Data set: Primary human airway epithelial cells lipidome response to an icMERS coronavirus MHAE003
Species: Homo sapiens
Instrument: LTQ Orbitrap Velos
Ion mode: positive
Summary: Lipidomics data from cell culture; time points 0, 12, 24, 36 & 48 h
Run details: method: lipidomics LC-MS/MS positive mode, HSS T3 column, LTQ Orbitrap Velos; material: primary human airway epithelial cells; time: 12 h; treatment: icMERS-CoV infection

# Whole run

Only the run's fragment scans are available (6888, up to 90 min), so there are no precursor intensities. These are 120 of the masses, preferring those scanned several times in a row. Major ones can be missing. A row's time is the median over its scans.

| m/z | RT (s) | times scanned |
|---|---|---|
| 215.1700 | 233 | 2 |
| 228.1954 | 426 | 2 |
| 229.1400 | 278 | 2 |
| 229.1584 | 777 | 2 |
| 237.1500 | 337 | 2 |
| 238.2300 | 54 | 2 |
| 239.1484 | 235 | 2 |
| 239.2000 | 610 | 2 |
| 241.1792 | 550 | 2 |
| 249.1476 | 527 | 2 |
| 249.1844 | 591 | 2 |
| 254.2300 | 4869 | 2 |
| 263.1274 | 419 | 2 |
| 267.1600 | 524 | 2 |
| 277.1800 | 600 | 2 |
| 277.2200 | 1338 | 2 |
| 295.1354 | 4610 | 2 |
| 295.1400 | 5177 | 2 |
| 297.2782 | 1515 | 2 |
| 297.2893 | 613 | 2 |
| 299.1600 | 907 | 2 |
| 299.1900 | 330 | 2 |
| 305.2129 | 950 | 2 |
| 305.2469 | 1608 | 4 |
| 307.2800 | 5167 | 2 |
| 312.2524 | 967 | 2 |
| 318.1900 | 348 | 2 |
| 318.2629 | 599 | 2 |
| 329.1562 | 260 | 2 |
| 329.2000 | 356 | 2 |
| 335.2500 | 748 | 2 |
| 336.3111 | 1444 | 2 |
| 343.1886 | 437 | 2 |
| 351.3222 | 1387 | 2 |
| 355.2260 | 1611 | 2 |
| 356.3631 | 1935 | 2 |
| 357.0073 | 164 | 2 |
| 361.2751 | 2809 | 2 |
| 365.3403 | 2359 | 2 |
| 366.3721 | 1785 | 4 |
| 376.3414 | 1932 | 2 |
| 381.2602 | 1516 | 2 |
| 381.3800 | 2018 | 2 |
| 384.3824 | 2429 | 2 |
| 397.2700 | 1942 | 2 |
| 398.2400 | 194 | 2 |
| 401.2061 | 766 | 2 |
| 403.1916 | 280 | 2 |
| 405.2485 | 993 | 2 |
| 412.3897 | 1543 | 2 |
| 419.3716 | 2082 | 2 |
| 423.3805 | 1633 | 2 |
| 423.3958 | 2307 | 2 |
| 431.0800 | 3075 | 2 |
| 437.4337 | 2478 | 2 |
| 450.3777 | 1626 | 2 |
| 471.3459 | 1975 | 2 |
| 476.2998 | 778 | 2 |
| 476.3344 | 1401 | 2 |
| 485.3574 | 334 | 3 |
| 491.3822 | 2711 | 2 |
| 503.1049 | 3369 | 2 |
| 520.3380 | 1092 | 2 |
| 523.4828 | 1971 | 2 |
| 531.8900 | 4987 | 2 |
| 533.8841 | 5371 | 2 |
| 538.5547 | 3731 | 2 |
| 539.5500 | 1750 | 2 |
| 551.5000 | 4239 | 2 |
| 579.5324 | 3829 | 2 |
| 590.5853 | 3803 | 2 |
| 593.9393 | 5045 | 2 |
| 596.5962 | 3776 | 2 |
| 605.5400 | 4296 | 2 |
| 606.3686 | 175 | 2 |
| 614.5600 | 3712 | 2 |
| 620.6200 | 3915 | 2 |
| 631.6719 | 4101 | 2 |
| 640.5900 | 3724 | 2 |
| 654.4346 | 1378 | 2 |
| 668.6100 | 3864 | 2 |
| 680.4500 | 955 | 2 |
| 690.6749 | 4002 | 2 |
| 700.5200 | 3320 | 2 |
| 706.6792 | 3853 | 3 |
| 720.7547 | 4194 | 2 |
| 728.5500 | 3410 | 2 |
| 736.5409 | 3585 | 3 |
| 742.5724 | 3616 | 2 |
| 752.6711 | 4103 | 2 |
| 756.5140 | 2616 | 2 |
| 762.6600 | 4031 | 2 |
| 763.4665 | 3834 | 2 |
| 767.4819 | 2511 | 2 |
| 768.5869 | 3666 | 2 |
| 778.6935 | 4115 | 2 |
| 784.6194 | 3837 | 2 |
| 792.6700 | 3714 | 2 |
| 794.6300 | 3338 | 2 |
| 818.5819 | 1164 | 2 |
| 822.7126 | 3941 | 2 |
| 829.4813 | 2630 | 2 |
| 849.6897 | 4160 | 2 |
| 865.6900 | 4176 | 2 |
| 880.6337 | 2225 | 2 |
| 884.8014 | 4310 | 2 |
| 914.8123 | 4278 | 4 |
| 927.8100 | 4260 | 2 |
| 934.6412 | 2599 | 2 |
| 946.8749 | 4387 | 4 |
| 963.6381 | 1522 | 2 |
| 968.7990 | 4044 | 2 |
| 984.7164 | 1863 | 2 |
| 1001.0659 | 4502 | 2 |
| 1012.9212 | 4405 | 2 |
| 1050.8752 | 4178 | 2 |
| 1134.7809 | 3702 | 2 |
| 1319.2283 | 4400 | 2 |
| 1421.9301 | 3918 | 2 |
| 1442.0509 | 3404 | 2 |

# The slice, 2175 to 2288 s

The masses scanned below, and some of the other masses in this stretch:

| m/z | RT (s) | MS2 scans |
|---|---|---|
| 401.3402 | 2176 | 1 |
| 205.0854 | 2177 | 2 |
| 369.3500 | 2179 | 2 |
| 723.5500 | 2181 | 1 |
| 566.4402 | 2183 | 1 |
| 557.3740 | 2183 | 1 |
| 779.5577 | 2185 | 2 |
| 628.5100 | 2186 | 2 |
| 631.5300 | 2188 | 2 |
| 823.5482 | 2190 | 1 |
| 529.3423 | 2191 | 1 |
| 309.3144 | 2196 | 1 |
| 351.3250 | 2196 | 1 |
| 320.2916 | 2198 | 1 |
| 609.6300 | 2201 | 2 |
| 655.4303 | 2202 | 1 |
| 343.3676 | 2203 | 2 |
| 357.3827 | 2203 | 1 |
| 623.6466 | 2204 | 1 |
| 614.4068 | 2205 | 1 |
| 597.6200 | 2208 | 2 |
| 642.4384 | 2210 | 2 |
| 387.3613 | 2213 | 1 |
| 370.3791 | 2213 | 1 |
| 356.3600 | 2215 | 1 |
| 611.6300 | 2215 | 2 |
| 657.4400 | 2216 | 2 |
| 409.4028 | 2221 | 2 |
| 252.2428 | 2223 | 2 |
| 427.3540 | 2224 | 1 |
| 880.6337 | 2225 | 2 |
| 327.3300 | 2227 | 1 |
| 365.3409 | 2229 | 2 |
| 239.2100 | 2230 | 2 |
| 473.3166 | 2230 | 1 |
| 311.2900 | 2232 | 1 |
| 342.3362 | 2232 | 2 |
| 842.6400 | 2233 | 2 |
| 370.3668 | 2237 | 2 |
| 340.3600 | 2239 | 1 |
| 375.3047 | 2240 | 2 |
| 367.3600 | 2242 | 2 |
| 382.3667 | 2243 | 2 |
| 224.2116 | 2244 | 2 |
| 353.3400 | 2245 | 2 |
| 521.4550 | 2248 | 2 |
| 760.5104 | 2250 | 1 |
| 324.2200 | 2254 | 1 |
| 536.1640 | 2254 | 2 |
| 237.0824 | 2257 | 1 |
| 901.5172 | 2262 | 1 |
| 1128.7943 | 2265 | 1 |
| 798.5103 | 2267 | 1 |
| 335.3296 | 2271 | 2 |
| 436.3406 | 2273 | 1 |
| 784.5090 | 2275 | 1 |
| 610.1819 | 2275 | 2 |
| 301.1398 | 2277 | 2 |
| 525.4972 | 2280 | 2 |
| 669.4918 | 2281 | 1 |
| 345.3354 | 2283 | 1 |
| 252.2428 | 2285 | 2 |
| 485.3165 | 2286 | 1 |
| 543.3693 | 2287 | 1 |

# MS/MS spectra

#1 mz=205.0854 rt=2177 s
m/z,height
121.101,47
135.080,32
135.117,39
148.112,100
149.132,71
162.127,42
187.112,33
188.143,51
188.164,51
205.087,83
The ion is C12H13O3+. A better scan would help confirm this.

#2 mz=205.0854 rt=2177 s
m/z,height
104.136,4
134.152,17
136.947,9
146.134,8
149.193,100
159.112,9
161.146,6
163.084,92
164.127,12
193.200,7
The ion is C12H13O3+. A better scan would help confirm this. Some main peaks are unassigned, so the spectrum may be mixed.

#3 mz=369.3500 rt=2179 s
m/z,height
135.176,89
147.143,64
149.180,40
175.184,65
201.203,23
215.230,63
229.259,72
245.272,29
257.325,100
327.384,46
The ion is C27H45+. A better scan would help confirm this. Some main peaks are unassigned, so the spectrum may be mixed.

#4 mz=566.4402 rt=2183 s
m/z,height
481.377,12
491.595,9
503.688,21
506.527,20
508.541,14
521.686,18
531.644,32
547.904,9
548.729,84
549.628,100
Tentative composition C33H60NO6+. A better scan would help confirm this. Some main peaks are unassigned, so the spectrum may be mixed.

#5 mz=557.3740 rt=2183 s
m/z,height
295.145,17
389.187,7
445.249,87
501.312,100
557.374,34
Tentative formulas, best first: C34H54O4P+, score 0.31. Mass differences fit C4H8 to 501.312.

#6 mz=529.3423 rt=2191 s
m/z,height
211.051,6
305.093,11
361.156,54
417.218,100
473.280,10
Tentative composition C32H50O4P+.
Peaks:
473.280: C28H42O4P+ loss of C4H8
417.218: C24H34O4P+
361.156: C20H26O4P+
305.093: C16H18O4P+
211.051: C10H12O3P+

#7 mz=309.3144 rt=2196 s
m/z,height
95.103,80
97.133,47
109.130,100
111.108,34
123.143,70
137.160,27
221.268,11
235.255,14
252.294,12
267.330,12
Tentative composition C21H41O+. A better scan would help confirm this. Some main peaks are unassigned, so the spectrum may be mixed.

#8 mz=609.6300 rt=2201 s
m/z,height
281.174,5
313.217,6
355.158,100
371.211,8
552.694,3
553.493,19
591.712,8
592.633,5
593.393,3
Likely siloxane background ion. A better scan would help confirm this.

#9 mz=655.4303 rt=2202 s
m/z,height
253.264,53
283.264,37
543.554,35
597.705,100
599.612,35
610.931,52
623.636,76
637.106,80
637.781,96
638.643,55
Tentative composition C38H59N2O7+. Another ion of the same compound would help confirm this. Some main peaks are unassigned, so the spectrum may be mixed.

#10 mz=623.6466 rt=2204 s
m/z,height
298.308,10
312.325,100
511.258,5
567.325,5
Possibly a dimer of the ion at 312.325. Tentative formulas, best first: C40H83N2O2+, score 0.11.

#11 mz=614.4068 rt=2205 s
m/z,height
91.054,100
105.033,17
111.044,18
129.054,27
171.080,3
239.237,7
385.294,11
Ion C36H56NO7+, likely [M+NH4]+ of C36H52O7; structure open.
Peaks:
385.294: C22H41O5+
239.237: C16H31O+
129.054: C6H9O3+
111.044: C6H7O2+
105.033: C7H5O+
91.054: C7H7+
Structure candidates for C36H52O7 [M+NH4]+, most likely first:
CCCCCCCCCCCCCCCC(=O)OCC(O)C1OC(c2ccccc2)OC2COC(c3ccccc3)OC21, p=0.18
CC(C)CCCCCCCCCCCCC(=O)OCC(O)C1OC(c2ccccc2)OC2COC(c3ccccc3)OC21, p=0.10
something else, p=0.72

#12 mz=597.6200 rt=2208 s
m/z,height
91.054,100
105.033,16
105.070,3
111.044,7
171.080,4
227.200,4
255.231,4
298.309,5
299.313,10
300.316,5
Tentative formulas, best first: C39H81O3+, score 0.15. By mass alone: 91.054 C7H7+. Often a marker: 91.054 (benzyl or tropylium); isomers are possible.

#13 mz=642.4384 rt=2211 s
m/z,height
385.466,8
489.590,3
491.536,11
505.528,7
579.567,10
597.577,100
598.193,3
The ion is C38H60NO7+. A better scan would help confirm this. Some main peaks are unassigned, so the spectrum may be mixed.

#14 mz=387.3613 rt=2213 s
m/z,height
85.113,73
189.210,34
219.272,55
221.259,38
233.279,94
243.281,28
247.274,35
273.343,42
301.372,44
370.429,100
The ion is C27H47O+. A better scan would help confirm this. Some main peaks are unassigned, so the spectrum may be mixed.

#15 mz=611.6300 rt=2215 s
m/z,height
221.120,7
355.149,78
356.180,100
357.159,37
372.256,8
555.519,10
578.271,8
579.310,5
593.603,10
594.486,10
Likely siloxane background ion. A better scan would help confirm this.

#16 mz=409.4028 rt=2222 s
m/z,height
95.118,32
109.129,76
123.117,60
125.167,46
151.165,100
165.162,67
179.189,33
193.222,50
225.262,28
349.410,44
The ion is C27H53O2+. A better scan would help confirm this. Some main peaks are unassigned, so the spectrum may be mixed.

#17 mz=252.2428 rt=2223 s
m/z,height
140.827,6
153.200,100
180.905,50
The ion is C15H30N3+. A better scan would help confirm this. Some main peaks are unassigned, so the spectrum may be mixed.

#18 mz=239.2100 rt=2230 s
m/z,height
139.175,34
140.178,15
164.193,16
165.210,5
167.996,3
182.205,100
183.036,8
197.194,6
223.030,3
The ion is C14H27N2O+. A better scan would help confirm this. Some main peaks are unassigned, so the spectrum may be mixed.

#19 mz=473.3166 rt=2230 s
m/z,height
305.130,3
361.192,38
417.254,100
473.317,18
Ion C29H46O3P+, likely [M+H]+ of C29H45O3P; structure open. Class: Benzene and substituted derivatives.
Peaks:
473.317: C29H46O3P+ precursor
417.254: C25H38O3P+ loss of C4H8
361.192: C21H30O3P+

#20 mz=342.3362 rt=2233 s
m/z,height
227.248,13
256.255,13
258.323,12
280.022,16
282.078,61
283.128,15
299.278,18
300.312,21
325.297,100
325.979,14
Tentative composition C21H44NO2+. Some main peaks are unassigned, so the spectrum may be mixed.

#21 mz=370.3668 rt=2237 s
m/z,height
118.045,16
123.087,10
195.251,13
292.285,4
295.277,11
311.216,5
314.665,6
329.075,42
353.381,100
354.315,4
The ion is C23H48NO2+. A better scan would help confirm this. Some main peaks are unassigned, so the spectrum may be mixed.

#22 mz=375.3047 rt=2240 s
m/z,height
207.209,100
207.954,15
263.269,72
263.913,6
Tentative composition C28H39+. A better scan would help confirm this. Some main peaks are unassigned, so the spectrum may be mixed.

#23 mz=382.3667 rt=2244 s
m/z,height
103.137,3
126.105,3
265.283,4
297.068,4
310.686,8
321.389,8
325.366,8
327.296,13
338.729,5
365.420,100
Tentative composition C24H48NO2+. Some main peaks are unassigned, so the spectrum may be mixed.

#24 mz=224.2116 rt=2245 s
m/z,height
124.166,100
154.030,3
The ion is C13H26N3+. A better scan would help confirm this. Some main peaks are unassigned, so the spectrum may be mixed.

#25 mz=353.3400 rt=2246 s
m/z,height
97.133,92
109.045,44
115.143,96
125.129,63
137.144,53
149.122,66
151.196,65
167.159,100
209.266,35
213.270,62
The ion is C23H45O2+. A better scan would help confirm this. Some main peaks are unassigned, so the spectrum may be mixed.

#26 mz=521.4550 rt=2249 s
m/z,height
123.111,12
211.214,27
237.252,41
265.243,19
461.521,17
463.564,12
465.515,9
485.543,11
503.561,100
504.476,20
The ion is C33H61O4+. A better scan would help confirm this. Some main peaks are unassigned, so the spectrum may be mixed.

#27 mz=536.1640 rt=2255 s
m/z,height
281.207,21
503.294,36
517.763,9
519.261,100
Likely siloxane background ion. A better scan would help confirm this.

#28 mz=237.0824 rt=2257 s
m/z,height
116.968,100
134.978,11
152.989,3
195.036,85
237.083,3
Likely inorganic or metal-containing ion.

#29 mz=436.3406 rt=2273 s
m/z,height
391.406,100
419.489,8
Tentative composition C26H46NO4+. Some main peaks are unassigned, so the spectrum may be mixed.

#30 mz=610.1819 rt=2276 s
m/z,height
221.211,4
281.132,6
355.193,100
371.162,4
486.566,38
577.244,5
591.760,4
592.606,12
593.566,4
Likely siloxane background ion. A better scan would help confirm this.

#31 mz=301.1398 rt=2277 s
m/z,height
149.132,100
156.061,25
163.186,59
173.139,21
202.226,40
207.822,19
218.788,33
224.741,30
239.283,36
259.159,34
Tentative composition C16H22NaO4+.

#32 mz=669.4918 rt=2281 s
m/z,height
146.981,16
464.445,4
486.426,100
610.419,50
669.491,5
A weak lead: SM 30:1;O2, C35H71N2O6P, [M+Na]+.
Peaks:
669.491: C35H71N2NaO6P+ precursor
610.419: C32H62NNaO6P+ loss of C3H9N
146.981: C2H5NaO4P+

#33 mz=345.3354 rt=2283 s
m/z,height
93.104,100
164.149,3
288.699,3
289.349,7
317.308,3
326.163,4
Tentative composition C21H45O3+. Some main peaks are unassigned, so the spectrum may be mixed.

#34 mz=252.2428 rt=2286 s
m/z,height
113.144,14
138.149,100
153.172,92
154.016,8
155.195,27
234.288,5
The ion is C15H30N3+. A better scan would help confirm this. Some main peaks are unassigned, so the spectrum may be mixed.

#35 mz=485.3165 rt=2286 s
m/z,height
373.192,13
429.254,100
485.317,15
Tentative composition C30H46O3P+.
Peaks:
485.317: C30H46O3P+ precursor
429.254: C26H38O3P+ loss of C4H8
373.192: C22H30O3P+

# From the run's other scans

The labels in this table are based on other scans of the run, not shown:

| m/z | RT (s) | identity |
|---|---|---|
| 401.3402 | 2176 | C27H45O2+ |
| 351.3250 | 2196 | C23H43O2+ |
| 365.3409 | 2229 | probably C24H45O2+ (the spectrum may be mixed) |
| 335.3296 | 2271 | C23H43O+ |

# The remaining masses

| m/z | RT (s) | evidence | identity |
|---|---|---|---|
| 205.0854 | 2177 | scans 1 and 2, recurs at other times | probably C12H13O3+ (perhaps background, or a peak's tail) |
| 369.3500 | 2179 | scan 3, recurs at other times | probably C27H45+ (the spectrum may be mixed) (perhaps background, or a peak's tail) |
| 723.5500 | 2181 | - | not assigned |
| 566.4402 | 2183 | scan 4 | tentatively C33H60NO6+ (the spectrum may be mixed) |
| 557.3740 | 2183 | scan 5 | not assigned |
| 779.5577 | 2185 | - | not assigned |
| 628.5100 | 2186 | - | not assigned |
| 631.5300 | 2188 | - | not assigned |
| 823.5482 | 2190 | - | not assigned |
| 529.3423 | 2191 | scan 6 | tentatively C32H50O4P+ |
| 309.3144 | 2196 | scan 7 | tentatively C21H41O+ (the spectrum may be mixed) |
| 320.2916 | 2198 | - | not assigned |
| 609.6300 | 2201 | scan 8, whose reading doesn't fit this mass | not assigned |
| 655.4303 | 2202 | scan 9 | tentatively C38H59N2O7+ (the spectrum may be mixed) |
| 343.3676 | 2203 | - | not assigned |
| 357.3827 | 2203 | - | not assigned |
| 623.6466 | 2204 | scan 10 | not assigned |
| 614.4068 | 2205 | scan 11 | probably C36H52O7 [M+NH4]+ |
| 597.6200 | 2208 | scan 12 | not assigned |
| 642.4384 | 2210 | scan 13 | probably C38H60NO7+ (the spectrum may be mixed) |
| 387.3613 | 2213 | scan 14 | probably C27H47O+ (the spectrum may be mixed) |
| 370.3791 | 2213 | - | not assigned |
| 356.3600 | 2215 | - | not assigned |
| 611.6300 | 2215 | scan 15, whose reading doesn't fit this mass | not assigned |
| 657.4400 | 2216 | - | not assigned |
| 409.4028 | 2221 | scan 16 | probably C27H53O2+ (the spectrum may be mixed) |
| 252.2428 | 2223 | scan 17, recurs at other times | probably C15H30N3+ (the spectrum may be mixed) (perhaps background, or a peak's tail) |
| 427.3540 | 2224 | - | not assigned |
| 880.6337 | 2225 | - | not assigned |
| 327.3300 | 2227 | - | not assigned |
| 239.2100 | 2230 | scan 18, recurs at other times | probably C14H27N2O+ (the spectrum may be mixed) (perhaps background, or a peak's tail) |
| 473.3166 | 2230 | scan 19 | probably C29H45O3P [M+H]+ |
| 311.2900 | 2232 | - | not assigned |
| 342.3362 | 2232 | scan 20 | tentatively C21H44NO2+ (the spectrum may be mixed) |
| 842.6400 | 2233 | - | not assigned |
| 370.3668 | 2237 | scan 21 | probably C23H48NO2+ (the spectrum may be mixed) |
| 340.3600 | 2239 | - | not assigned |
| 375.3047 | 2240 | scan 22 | tentatively C28H39+ (the spectrum may be mixed) |
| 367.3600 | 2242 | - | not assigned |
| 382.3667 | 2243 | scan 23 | tentatively C24H48NO2+ (the spectrum may be mixed) |
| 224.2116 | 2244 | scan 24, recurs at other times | probably C13H26N3+ (the spectrum may be mixed) (perhaps background, or a peak's tail) |
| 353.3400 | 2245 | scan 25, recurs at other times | probably C23H45O2+ (the spectrum may be mixed) (perhaps background, or a peak's tail) |
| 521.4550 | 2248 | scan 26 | probably C33H61O4+ (the spectrum may be mixed) |
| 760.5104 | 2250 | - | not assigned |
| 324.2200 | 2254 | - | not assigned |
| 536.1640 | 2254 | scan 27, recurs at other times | probably a siloxane background ion (perhaps background, or a peak's tail) |
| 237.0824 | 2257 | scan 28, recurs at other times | probably an inorganic or metal-containing ion (perhaps background, or a peak's tail) |
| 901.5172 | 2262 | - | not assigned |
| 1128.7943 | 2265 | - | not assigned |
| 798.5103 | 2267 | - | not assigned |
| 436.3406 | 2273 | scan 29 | tentatively C26H46NO4+ (the spectrum may be mixed) |
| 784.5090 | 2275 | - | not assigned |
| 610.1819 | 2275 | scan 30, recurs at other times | probably a siloxane background ion (perhaps background, or a peak's tail) |
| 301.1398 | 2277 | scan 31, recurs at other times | tentatively C16H22NaO4+ (perhaps background, or a peak's tail) |
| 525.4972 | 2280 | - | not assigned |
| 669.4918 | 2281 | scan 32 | tentatively SM 30:1;O2, C35H71N2O6P [M+Na]+ |
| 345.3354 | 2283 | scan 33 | tentatively C21H45O3+ (the spectrum may be mixed) |
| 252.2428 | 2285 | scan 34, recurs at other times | probably C15H30N3+ (the spectrum may be mixed) (perhaps background, or a peak's tail) |
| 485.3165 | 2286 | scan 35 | tentatively C30H46O3P+ |
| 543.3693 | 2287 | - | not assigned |